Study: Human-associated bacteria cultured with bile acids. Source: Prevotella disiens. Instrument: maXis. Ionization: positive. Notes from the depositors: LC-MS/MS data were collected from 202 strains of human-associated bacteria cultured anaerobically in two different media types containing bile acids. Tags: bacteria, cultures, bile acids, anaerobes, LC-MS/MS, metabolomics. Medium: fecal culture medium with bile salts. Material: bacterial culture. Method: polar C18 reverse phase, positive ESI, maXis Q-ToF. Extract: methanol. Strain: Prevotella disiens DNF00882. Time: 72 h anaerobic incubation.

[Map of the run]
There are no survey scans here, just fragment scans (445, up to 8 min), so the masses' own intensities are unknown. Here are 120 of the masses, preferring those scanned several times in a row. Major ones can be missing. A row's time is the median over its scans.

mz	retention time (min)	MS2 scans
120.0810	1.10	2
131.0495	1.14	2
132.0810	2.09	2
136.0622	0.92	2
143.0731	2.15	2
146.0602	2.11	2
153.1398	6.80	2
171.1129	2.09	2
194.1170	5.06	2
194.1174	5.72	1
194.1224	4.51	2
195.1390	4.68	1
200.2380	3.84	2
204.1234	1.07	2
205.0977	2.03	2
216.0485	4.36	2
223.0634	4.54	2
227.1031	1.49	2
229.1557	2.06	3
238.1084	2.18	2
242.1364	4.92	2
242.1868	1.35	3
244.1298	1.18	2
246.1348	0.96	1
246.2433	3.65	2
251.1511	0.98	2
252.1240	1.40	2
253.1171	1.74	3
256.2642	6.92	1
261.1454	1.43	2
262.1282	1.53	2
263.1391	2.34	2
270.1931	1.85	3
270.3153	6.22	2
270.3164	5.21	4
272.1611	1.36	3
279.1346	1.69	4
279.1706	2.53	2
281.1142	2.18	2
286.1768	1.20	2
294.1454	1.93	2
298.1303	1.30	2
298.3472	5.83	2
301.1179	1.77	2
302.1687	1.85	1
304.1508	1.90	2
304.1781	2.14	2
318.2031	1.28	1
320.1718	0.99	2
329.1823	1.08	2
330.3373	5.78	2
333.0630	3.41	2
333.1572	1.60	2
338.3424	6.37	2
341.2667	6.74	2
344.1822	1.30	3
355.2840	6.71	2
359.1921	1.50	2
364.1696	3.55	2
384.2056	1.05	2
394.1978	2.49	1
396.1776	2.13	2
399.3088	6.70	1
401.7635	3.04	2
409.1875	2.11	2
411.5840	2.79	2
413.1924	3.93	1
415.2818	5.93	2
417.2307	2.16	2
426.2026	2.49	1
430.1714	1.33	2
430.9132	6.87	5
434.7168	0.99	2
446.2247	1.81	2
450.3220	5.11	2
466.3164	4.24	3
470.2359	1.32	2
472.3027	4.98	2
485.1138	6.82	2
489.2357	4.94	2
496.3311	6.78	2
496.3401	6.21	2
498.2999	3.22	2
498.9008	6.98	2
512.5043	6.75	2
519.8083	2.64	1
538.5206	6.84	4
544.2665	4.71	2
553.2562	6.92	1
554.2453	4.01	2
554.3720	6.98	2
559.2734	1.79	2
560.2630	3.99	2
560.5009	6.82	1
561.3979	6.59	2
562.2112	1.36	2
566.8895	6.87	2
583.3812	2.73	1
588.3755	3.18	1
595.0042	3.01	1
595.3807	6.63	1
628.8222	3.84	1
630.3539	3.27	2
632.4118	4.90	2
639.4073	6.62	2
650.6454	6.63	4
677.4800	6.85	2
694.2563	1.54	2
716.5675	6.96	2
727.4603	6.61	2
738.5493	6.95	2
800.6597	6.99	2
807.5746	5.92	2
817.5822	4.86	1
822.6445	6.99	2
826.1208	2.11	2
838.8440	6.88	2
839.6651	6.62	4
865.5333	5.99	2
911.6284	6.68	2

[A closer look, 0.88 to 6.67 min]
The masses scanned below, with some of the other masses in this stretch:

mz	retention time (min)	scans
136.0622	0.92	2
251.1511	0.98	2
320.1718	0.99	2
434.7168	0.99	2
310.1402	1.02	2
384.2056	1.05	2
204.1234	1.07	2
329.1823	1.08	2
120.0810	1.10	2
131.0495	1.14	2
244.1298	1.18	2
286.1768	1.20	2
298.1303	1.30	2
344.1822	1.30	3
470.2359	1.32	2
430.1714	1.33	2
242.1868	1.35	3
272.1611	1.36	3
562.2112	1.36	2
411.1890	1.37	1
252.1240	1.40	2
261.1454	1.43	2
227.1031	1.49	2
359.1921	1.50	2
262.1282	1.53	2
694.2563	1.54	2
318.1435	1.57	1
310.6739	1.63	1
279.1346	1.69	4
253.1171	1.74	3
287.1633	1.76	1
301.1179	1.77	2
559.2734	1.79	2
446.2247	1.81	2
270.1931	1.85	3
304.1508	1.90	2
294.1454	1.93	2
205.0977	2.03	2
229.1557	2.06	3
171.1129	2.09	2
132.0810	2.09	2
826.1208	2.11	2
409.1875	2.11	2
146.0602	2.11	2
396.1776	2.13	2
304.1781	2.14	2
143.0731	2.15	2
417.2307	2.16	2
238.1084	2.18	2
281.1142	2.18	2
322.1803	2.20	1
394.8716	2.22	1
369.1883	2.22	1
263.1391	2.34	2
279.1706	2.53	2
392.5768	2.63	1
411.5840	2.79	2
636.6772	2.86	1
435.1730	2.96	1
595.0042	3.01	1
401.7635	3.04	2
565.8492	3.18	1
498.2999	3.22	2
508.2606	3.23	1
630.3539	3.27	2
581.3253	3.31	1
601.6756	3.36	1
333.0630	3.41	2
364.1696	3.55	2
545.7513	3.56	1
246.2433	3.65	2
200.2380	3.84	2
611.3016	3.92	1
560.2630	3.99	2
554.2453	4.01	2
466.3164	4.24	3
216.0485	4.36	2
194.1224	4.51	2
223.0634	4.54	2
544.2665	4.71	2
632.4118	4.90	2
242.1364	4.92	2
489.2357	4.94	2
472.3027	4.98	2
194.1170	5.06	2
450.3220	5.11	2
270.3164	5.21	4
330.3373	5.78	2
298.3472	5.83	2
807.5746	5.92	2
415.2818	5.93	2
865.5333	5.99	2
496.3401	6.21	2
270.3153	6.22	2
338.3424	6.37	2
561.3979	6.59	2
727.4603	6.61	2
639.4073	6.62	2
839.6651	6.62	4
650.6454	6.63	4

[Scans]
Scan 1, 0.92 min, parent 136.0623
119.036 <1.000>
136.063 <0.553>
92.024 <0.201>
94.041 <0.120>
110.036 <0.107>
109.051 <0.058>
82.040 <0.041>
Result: Neutral formula C5H5N5 ([M+H]+); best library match Adenine, SMILES Nc1ncnc2[nH]cnc12. (Organoheterocyclic compounds / Imidazopyrimidines).
Assigned peaks:
  82.040 C3H4N3+
  92.024 C4H2N3+
  94.041 C4H4N3+
  109.051 C4H5N4+
  119.036 C5H3N4+
  136.063 C5H6N5+ precursor

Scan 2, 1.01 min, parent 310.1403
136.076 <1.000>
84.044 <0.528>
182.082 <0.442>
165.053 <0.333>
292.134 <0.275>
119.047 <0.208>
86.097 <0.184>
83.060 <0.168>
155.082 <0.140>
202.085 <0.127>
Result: Likely formula C14H19N3O5 ([M+H]+, ion C14H20N3O5+). Confidence 1.00. Class: Carboxylic acids and derivatives.
Assigned peaks:
  83.060 C4H7N2+
  84.044 C4H6NO+
  86.097 C5H12N+
  119.047 C6H5N3+•
  136.076 C8H10NO+
  155.082 C7H11N2O2+
  165.053 C7H7N3O2+•
  182.082 C9H12NO3+
Possible structures for C14H19N3O5 [M+H]+ (probability):
  Gln-Tyr, NC(=O)CCC(N)C(=O)NC(Cc1ccc(O)cc1)C(=O)O 0.45
  none of these 0.55

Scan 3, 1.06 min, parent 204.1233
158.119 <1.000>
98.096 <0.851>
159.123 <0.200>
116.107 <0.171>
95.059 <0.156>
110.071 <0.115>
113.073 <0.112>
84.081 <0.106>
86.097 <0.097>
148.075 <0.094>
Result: Composition C9H18NO4+; not identified further. Confidence 1.00. Class: Carboxylic acids and derivatives.
Assigned peaks:
  84.081 C5H10N+
  86.097 C5H12N+
  98.096 C6H12N+
  116.107 C6H14NO+
  158.119 C8H16NO2+

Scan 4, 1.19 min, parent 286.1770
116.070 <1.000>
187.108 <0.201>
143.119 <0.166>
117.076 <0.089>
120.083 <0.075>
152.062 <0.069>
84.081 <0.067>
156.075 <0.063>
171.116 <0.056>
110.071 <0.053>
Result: Likely formula C13H23N3O4 ([M+H]+, ion C13H24N3O4+). Confidence 0.96.
Assigned peaks:
  84.081 C5H10N+
  110.071 C5H8N3+
  116.070 C5H10NO2+
  143.119 C7H15N2O+
  187.108 C8H15N2O3+

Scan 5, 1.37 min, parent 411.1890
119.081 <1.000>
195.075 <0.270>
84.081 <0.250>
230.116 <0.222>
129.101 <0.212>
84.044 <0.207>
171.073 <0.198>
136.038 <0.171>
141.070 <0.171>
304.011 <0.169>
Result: By mass alone: 141.070 C11H9+, 119.081 C4H11N2O2+, 84.081 C5H10N+. Possible markers: 84.081 (lysine or pipecolate immonium). Ranked ion formulas (unconfirmed): C19H23N8O3+, score 0.11.

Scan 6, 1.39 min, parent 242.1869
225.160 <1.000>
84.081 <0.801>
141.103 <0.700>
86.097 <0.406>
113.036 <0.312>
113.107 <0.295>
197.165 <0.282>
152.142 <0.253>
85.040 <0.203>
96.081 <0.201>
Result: Likely formula C12H23N3O2 ([M+H]+, ion C12H24N3O2+). Confidence 0.71.
Assigned peaks:
  84.081 C5H10N+
  85.040 C3H5N2O+
  86.097 C5H12N+
  96.081 C6H10N+
  113.107 C6H13N2+
  141.103 C7H13N2O+
  197.165 C11H21N2O+
  225.160 C12H21N2O2+
Possible structures for C12H23N3O2 [M+H]+ (probability):
  3-(4-aminobutyl)-6-(2-methylpropyl)piperazine-2,5-dione, CC(C)CC1NC(=O)C(CCCCN)NC1=O 0.40
  3-(4-aminobutyl)-6-[(2S)-butan-2-yl]piperazine-2,5-dione, CCC(C)C1NC(=O)C(CCCCN)NC1=O (in silico) 0.10
  none of these 0.50

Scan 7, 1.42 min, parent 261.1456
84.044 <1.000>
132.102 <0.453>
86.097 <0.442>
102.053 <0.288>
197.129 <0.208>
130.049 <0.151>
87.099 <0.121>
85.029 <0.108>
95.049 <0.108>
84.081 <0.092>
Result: Likely formula C11H20N2O5 ([M+H]+, ion C11H21N2O5+). Confidence 0.93. Class: Carboxylic acids and derivatives.
Assigned peaks:
  84.044 C4H6NO+
  84.081 C5H10N+
  85.029 C4H5O2+
  86.097 C5H12N+
  95.049 C6H7O+
  130.049 C5H8NO3+
  132.102 C6H14NO2+
  197.129 C10H17N2O2+
Possible structures for C11H20N2O5 [M+H]+ (probability):
  Glu-Leu, CC(C)CC(NC(=O)C(N)CCC(=O)O)C(=O)O 0.50
  glutamylisoleucine, CCC(C)C(NC(=O)C(N)CCC(=O)O)C(=O)O 0.04
  none of these 0.46

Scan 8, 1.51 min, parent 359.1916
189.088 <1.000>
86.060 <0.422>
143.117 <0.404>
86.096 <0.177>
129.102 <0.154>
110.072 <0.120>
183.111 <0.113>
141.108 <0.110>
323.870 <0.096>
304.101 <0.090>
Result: Likely formula C15H26N4O6 ([M+H]+, ion C15H27N4O6+). This scan alone may not settle the call. Confidence 0.75.
Assigned peaks:
  86.060 C4H8NO+
  86.096 C5H12N+
  110.072 C5H8N3+
  129.102 C6H13N2O+
  189.088 C7H13N2O4+
Possible structures for C15H26N4O6 [M+H]+ (probability):
  CC(C)CC(NC(=O)CN)C(=O)N1CC(O)CC1C(=O)NCC(=O)O (in silico) 0.07
  CCC(C)C(NC(=O)CN)C(=O)N1CC(O)CC1C(=O)NCC(=O)O (in silico) 0.03
  none of these 0.90

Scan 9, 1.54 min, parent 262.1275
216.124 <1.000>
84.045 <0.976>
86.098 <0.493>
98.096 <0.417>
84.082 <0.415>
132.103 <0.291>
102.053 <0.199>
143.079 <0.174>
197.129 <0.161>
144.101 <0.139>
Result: Composition C11H20NO6+; not identified further. This scan alone may not settle the call. Confidence 0.92.
Assigned peaks:
  84.045 C4H6NO+
  84.082 C5H10N+
  98.096 C6H12N+
  216.124 C10H18NO4+

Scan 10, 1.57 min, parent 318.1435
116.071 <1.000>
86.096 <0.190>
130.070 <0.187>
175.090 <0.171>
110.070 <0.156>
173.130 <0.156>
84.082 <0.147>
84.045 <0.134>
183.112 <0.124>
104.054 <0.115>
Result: By mass alone: 116.071 C5H10NO2+, 86.096 C5H12N+, 84.045 C4H6NO+. Possible markers: 86.096 (leucine or isoleucine immonium).

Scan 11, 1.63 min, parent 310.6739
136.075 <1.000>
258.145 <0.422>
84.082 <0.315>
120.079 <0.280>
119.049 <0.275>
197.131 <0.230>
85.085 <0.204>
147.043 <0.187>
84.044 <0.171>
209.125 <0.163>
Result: By mass alone: 84.044 C4H6NO+. Possible markers: 84.044 (glutamate or glutamine fragment).

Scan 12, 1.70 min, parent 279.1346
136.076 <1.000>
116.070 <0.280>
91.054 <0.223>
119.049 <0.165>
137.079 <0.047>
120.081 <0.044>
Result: Formula C14H18N2O4, ion [M+H]+. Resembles tyrosyl-proline (NC(Cc1ccc(O)cc1)C(=O)N1CCCC1C(=O)O) but not peak for peak; possibly an isomer. (Carboxylic acids and derivatives).
Assigned peaks:
  91.054 C7H7+
  116.070 C5H10NO2+
  119.049 C8H7O+
  120.081 C8H10N+
  136.076 C8H10NO+

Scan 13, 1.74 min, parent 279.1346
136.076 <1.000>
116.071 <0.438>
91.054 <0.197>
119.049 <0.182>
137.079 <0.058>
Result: Putatively tyrosyl-proline (C14H18N2O4, [M+H]+): N1(C(=O)C(N)Cc2ccc(O)cc2)CCCC1C(=O)O. (Organic acids and derivatives > Carboxylic acids and derivatives).
Assigned peaks:
  91.054 C7H7+ benzyl/tropylium
  116.071 C5H10NO2+
  119.049 C8H7O+
  136.076 C8H10NO+ tyrosine immonium

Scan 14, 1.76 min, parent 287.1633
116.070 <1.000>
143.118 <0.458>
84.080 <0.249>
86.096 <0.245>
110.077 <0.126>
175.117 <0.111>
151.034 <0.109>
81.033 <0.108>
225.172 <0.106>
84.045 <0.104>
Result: By mass alone: 86.096 C5H12N+, 84.045 C4H6NO+. Possible markers: 86.096 (leucine or isoleucine immonium).

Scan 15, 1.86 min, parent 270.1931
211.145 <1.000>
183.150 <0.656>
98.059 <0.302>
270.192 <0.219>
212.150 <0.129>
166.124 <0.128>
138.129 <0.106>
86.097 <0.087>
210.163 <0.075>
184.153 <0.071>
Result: Likely formula C12H23N5O2 ([M+H]+, ion C12H24N5O2+). Confidence 0.95. Class: Carboxylic acids and derivatives.
Assigned peaks:
  86.097 C5H12N+
  138.129 C9H16N+
  183.150 C10H19N2O+
  211.145 C11H19N2O2+
  270.192 C12H24N5O2+ precursor
Possible structures for C12H23N5O2 [M+H]+ (probability):
  cyclo(L-Leu-Arg), CC(C)CC1NC(=O)C(CCCNC(=N)N)NC1=O 0.44
  CCC(C)C1NC(=O)C(CCCNC(=N)N)NC1=O (in silico) 0.07
  none of these 0.49

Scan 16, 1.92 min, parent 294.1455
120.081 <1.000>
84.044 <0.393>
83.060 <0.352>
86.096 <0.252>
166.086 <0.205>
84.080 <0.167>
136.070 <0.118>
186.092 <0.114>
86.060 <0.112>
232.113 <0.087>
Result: Likely formula C14H19N3O4 ([M+H]+, ion C14H20N3O4+). Confidence 0.90. Class: Carboxylic acids and derivatives.
Assigned peaks:
  83.060 C4H7N2+
  84.044 C4H6NO+
  86.060 C4H8NO+
  120.081 C8H10N+
  166.086 C9H12NO2+
  186.092 C12H12NO+
Possible structures for C14H19N3O4 [M+H]+ (probability):
  NC(=O)C(Cc1ccccc1)NC(=O)CCC(N)C(=O)O 0.15
  Gln-Phe, NC(=O)CCC(N)C(=O)NC(Cc1ccccc1)C(=O)O 0.08
  Phenylalanyl-Gamma-glutamate, NC(CCC(=O)NC(=O)C(N)Cc1ccccc1)C(=O)O 0.04
  none of these 0.73

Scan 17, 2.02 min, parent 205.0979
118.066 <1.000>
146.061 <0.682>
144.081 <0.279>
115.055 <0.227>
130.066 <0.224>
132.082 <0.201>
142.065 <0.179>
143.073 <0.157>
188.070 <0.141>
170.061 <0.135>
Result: Neutral formula C11H12N2O2 ([M+H]+); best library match Tryptophan, SMILES NC(Cc1c[nH]c2ccccc12)C(=O)O. (Organoheterocyclic compounds / Indoles and derivatives).
Assigned peaks:
  115.055 C9H7+
  118.066 C8H8N+
  130.066 C9H8N+ indolylmethyl (quinolinium)
  132.082 C9H10N+
  142.065 C10H8N+
  143.073 C10H9N+•
  144.081 C10H10N+
  146.061 C9H8NO+
  170.061 C11H8NO+

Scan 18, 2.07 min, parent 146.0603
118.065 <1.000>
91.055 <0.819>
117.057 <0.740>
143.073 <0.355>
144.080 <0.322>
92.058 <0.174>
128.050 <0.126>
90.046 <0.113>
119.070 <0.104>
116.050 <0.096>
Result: Composition C9H8NO+; not identified further. Confidence 1.00. Class: Indoles and derivatives. Possibly formed in the source.
Assigned peaks:
  90.046 C7H6+•
  91.055 C7H7+
  116.050 C8H6N+
  117.057 C8H7N+•
  118.065 C8H8N+
  128.050 C9H6N+

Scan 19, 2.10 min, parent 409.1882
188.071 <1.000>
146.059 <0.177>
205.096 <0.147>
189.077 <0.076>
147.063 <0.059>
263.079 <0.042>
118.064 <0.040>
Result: Comes out with scan 17, and together they fit one molecule, C11H12N2O2, as [M+H]+ there and [2M+H]+ here. The ion is then C22H25N4O4+.
Assigned peaks:
  188.071 C11H10NO2+

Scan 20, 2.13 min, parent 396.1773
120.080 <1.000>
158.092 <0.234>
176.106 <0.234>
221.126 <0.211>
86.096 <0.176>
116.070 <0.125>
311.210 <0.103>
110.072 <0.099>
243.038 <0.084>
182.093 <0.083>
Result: By mass alone: 116.070 C5H10NO2+, 110.072 C5H8N3+.

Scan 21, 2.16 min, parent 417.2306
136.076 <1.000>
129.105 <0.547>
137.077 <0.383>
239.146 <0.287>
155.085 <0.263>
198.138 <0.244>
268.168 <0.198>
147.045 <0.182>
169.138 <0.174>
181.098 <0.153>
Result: By mass alone: 136.076 C8H10NO+. Possible markers: 136.076 (tyrosine immonium).

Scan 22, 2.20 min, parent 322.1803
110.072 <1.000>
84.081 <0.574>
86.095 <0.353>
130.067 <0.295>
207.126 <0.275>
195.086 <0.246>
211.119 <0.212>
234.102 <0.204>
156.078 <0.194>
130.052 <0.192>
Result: By mass alone: 84.081 C5H10N+. Possible markers: 84.081 (lysine or pipecolate immonium).

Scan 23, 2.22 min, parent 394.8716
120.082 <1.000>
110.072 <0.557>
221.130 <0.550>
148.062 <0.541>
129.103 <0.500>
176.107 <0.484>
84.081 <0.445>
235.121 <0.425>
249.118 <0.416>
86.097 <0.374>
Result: By mass alone: 148.062 C6H6N5+, 129.103 C6H13N2O+, 120.082 C8H10N+, 110.072 C5H8N3+, 86.097 C5H12N+, 84.081 C5H10N+. Possible markers: 120.082 (phenylalanine immonium), 110.072 (histidine immonium), 86.097 (leucine or isoleucine immonium).

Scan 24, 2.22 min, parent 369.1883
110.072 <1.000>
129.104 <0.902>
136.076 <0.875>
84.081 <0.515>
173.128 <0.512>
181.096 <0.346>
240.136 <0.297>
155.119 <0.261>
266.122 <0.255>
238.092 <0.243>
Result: By mass alone: 155.119 C8H15N2O+, 84.081 C5H10N+. Possible markers: 84.081 (lysine or pipecolate immonium).

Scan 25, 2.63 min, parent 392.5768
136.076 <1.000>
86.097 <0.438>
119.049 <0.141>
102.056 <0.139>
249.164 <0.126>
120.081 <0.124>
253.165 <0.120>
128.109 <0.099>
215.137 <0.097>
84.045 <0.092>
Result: By mass alone: 136.076 C8H10NO+, 120.081 C8H10N+, 102.056 C4H8NO2+, 86.097 C5H12N+, 84.045 C4H6NO+. Possible markers: 136.076 (tyrosine immonium), 86.097 (leucine or isoleucine immonium).

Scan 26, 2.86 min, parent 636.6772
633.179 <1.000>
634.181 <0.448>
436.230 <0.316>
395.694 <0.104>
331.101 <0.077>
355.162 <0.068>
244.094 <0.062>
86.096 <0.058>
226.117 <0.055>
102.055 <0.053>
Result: By mass alone: 102.055 C4H8NO2+, 86.096 C5H12N+.

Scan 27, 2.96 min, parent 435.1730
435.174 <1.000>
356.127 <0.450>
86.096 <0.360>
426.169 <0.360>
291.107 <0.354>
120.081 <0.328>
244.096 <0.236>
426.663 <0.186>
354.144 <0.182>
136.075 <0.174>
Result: By mass alone: 120.081 C8H10N+. Possible markers: 120.081 (phenylalanine immonium).

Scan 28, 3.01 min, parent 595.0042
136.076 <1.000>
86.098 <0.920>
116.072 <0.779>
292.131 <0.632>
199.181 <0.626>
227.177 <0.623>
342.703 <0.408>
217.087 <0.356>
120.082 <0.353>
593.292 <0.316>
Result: By mass alone: 136.076 C8H10NO+, 120.082 C8H10N+. Possible markers: 136.076 (tyrosine immonium), 120.082 (phenylalanine immonium).

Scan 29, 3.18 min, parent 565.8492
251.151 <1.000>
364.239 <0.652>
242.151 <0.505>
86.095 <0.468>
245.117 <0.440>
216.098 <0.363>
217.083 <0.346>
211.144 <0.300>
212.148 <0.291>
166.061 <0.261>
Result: No annotation.

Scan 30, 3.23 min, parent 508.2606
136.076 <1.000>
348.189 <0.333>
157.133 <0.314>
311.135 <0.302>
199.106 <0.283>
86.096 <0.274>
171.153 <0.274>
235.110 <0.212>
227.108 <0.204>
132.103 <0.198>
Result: By mass alone: 136.076 C8H10NO+, 132.103 C6H14NO2+, 86.096 C5H12N+. Possible markers: 136.076 (tyrosine immonium), 86.096 (leucine or isoleucine immonium).

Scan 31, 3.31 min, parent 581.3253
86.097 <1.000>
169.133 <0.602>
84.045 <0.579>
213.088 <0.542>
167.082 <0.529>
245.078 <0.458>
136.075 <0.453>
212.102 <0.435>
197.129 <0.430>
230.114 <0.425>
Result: By mass alone: 86.097 C5H12N+, 84.045 C4H6NO+. Possible markers: 86.097 (leucine or isoleucine immonium), 84.045 (glutamate or glutamine fragment).

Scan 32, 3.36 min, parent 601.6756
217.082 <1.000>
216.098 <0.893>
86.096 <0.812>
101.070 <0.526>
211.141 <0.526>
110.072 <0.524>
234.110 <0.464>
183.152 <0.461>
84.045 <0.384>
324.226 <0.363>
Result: By mass alone: 101.070 C4H9N2O+, 84.045 C4H6NO+. Possible markers: 84.045 (glutamate or glutamine fragment).

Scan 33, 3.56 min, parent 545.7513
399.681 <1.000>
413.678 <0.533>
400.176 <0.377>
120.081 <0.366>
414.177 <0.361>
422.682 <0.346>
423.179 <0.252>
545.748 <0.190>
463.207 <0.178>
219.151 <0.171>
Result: By mass alone: 120.081 C8H10N+. Possible markers: 120.081 (phenylalanine immonium).

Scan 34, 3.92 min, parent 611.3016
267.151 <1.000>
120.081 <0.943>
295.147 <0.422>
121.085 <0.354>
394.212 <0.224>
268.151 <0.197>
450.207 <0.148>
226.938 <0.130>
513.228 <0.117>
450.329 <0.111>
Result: By mass alone: 120.081 C8H10N+. Possible markers: 120.081 (phenylalanine immonium).

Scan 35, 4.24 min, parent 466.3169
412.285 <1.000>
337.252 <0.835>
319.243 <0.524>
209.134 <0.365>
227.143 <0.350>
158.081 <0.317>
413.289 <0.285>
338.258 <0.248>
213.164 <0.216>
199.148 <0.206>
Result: Level 3: C26H43NO6 | [M+H]+ | glycocholic acid or isomer | CC(CCC(=O)NCC(=O)O)C1CCC2C3C(O)CC4CC(O)CCC4(C)C3CC(O)C12C. (Steroids and steroid derivatives).
Assigned peaks:
  158.081 C7H12NO3+
  199.148 C15H19+
  209.134 C16H17+
  213.164 C16H21+
  227.143 C16H19O+
  319.243 C24H31+
  337.252 C24H33O+
  412.285 C26H38NO3+

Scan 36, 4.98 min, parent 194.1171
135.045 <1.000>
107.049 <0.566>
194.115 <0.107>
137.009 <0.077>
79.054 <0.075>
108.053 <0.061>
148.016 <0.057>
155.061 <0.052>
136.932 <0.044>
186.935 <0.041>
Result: Composition C11H16NO2+; not identified further. Confidence 1.00.
Assigned peaks:
  79.054 C6H7+
  107.049 C7H7O+
  135.045 C8H7O2+
Possible structures (probability):
  (4-carboxyphenyl)methyl-trimethylazanium, C[N+](C)(C)Cc1ccc(C(=O)O)cc1 as [M]+ 0.14
  2-phenyl-2-(trimethylazaniumyl)acetate, C[N+](C)(C)C(C(=O)[O-])c1ccccc1 as [M+H]+ 0.03
  C[N+](C)(C)CC(=O)c1ccc(O)cc1 as [M]+ (in silico) 0.03
  none of these 0.80

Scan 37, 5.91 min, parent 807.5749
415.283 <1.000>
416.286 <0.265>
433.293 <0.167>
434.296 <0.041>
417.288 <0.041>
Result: Composition C48H80NaO8+; not identified further. Confidence 1.00. Class: Steroids and steroid derivatives.
Assigned peaks:
  415.283 C24H40NaO4+
  433.293 C24H42NaO5+

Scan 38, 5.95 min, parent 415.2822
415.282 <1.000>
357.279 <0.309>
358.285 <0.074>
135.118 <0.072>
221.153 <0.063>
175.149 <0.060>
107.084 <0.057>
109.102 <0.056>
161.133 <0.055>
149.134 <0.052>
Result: Composition C24H40NaO4+; not identified further. Confidence 1.00. Class: Steroids and steroid derivatives. Possibly formed in the source.
Assigned peaks:
  109.102 C8H13+
  135.118 C10H15+
  161.133 C12H17+
  175.149 C13H19+
  357.279 C24H37O2+
  415.282 C24H40NaO4+ precursor

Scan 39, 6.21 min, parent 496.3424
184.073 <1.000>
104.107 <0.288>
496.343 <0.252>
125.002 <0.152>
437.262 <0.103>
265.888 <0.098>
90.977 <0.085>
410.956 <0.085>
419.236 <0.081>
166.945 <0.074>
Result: [M+H]+ of LPC 16:0, C24H50NO7P (rule-based lipid annotation).
Assigned peaks:
  104.107 C5H14NO+
  184.073 C5H15NO4P+
  496.343 C24H51NO7P+ precursor

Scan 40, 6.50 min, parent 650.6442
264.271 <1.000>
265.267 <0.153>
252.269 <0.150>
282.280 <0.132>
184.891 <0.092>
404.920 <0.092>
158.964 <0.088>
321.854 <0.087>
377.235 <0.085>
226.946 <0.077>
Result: Lipid: Cer 18:1;O2/24:0 (C42H83NO3, [M+H]+).
Assigned peaks:
  252.269 C17H34N+
  282.280 C18H36NO+

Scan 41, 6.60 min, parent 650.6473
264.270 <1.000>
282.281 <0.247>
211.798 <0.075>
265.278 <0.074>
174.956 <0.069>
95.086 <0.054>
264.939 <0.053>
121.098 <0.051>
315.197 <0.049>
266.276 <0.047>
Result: Lipid: Cer 18:1;O2/24:0 (C42H83NO3, [M+H]+).
Assigned peaks:
  95.086 C7H11+
  264.270 C18H34N+
  282.281 C18H36NO+

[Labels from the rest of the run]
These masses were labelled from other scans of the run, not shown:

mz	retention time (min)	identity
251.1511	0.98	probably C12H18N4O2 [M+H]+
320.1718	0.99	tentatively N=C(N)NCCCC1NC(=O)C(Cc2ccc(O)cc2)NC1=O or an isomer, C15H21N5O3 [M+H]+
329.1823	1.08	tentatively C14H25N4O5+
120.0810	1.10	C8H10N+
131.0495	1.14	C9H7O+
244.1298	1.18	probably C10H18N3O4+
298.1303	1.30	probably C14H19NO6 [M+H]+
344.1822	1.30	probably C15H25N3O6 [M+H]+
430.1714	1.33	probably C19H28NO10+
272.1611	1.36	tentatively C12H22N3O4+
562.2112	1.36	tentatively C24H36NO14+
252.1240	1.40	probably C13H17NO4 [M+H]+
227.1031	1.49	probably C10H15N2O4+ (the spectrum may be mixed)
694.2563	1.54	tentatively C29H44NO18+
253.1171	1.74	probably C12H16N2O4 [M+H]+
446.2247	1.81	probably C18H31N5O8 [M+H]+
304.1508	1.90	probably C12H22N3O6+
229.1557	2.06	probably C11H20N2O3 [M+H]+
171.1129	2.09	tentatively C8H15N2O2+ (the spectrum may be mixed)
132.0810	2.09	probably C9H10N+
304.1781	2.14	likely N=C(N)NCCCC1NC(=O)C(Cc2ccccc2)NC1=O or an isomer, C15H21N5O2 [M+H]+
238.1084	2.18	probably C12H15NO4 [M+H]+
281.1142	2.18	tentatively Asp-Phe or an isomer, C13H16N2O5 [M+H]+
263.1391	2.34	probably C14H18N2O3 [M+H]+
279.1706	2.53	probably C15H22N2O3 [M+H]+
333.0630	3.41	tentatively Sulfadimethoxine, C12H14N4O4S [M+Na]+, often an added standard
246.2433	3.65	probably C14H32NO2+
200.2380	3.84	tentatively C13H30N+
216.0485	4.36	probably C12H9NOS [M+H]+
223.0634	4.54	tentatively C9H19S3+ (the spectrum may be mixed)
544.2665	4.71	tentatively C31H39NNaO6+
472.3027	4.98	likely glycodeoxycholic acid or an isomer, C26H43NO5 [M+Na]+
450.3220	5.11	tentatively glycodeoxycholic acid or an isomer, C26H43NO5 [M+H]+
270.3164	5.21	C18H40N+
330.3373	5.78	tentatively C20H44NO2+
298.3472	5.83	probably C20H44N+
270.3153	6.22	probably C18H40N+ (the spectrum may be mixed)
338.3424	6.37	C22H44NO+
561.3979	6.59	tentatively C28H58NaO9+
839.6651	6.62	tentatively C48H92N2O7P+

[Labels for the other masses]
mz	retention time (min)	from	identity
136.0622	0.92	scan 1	putatively Adenine, C5H5N5 [M+H]+
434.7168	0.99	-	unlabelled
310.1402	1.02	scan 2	probably C14H19N3O5 [M+H]+
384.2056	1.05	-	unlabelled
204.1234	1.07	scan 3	C9H18NO4+
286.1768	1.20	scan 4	probably C13H23N3O4 [M+H]+
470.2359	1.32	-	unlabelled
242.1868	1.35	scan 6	probably C12H23N3O2 [M+H]+
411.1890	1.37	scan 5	unlabelled
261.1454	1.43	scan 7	probably C11H20N2O5 [M+H]+
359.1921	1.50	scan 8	probably C15H26N4O6 [M+H]+
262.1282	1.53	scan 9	probably C11H20NO6+
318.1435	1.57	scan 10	unlabelled
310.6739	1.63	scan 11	unlabelled
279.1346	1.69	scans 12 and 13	putatively tyrosyl-proline, C14H18N2O4 [M+H]+
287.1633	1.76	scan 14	unlabelled
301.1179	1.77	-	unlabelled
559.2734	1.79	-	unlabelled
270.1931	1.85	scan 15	probably C12H23N5O2 [M+H]+
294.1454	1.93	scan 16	probably C14H19N3O4 [M+H]+
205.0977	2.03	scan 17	putatively Tryptophan, C11H12N2O2 [M+H]+
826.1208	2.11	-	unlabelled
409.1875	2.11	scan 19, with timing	probably [2M+H]+ of the molecule that gives 205.0977 (putatively Tryptophan)
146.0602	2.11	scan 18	C9H8NO+
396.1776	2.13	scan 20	unlabelled
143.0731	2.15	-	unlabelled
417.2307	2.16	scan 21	unlabelled
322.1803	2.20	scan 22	unlabelled
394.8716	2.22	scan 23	unlabelled
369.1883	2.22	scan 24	unlabelled
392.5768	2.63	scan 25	unlabelled
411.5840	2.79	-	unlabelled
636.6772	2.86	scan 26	unlabelled
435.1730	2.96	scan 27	unlabelled
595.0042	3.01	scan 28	unlabelled
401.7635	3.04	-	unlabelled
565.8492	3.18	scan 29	unlabelled
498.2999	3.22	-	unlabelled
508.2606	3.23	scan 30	unlabelled
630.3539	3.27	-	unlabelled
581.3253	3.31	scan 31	unlabelled
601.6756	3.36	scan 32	unlabelled
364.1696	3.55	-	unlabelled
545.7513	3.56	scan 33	unlabelled
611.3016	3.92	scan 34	unlabelled
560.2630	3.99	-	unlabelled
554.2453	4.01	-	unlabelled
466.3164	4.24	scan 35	tentatively glycocholic acid or an isomer, C26H43NO6 [M+H]+
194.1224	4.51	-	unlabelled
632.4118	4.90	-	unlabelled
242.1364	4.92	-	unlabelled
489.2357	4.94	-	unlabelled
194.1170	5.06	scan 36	C11H16NO2+
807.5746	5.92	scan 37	C48H80NaO8+
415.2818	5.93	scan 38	C24H40NaO4+
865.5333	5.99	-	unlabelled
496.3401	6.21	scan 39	LPC 16:0, C24H50NO7P [M+H]+
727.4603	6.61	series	probably a PEG-type polymer or detergent, one of a series with steps of C2H4O
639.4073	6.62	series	probably a PEG-type polymer or detergent, one of a series with steps of C2H4O
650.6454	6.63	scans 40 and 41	Cer 18:1;O2/24:0, C42H83NO3 [M+H]+

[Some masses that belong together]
- At 2.03 min, 2 masses probably come from one molecule, putatively Tryptophan (C11H12N2O2): 205.0977 [M+H]+ and 409.1875 [2M+H]+.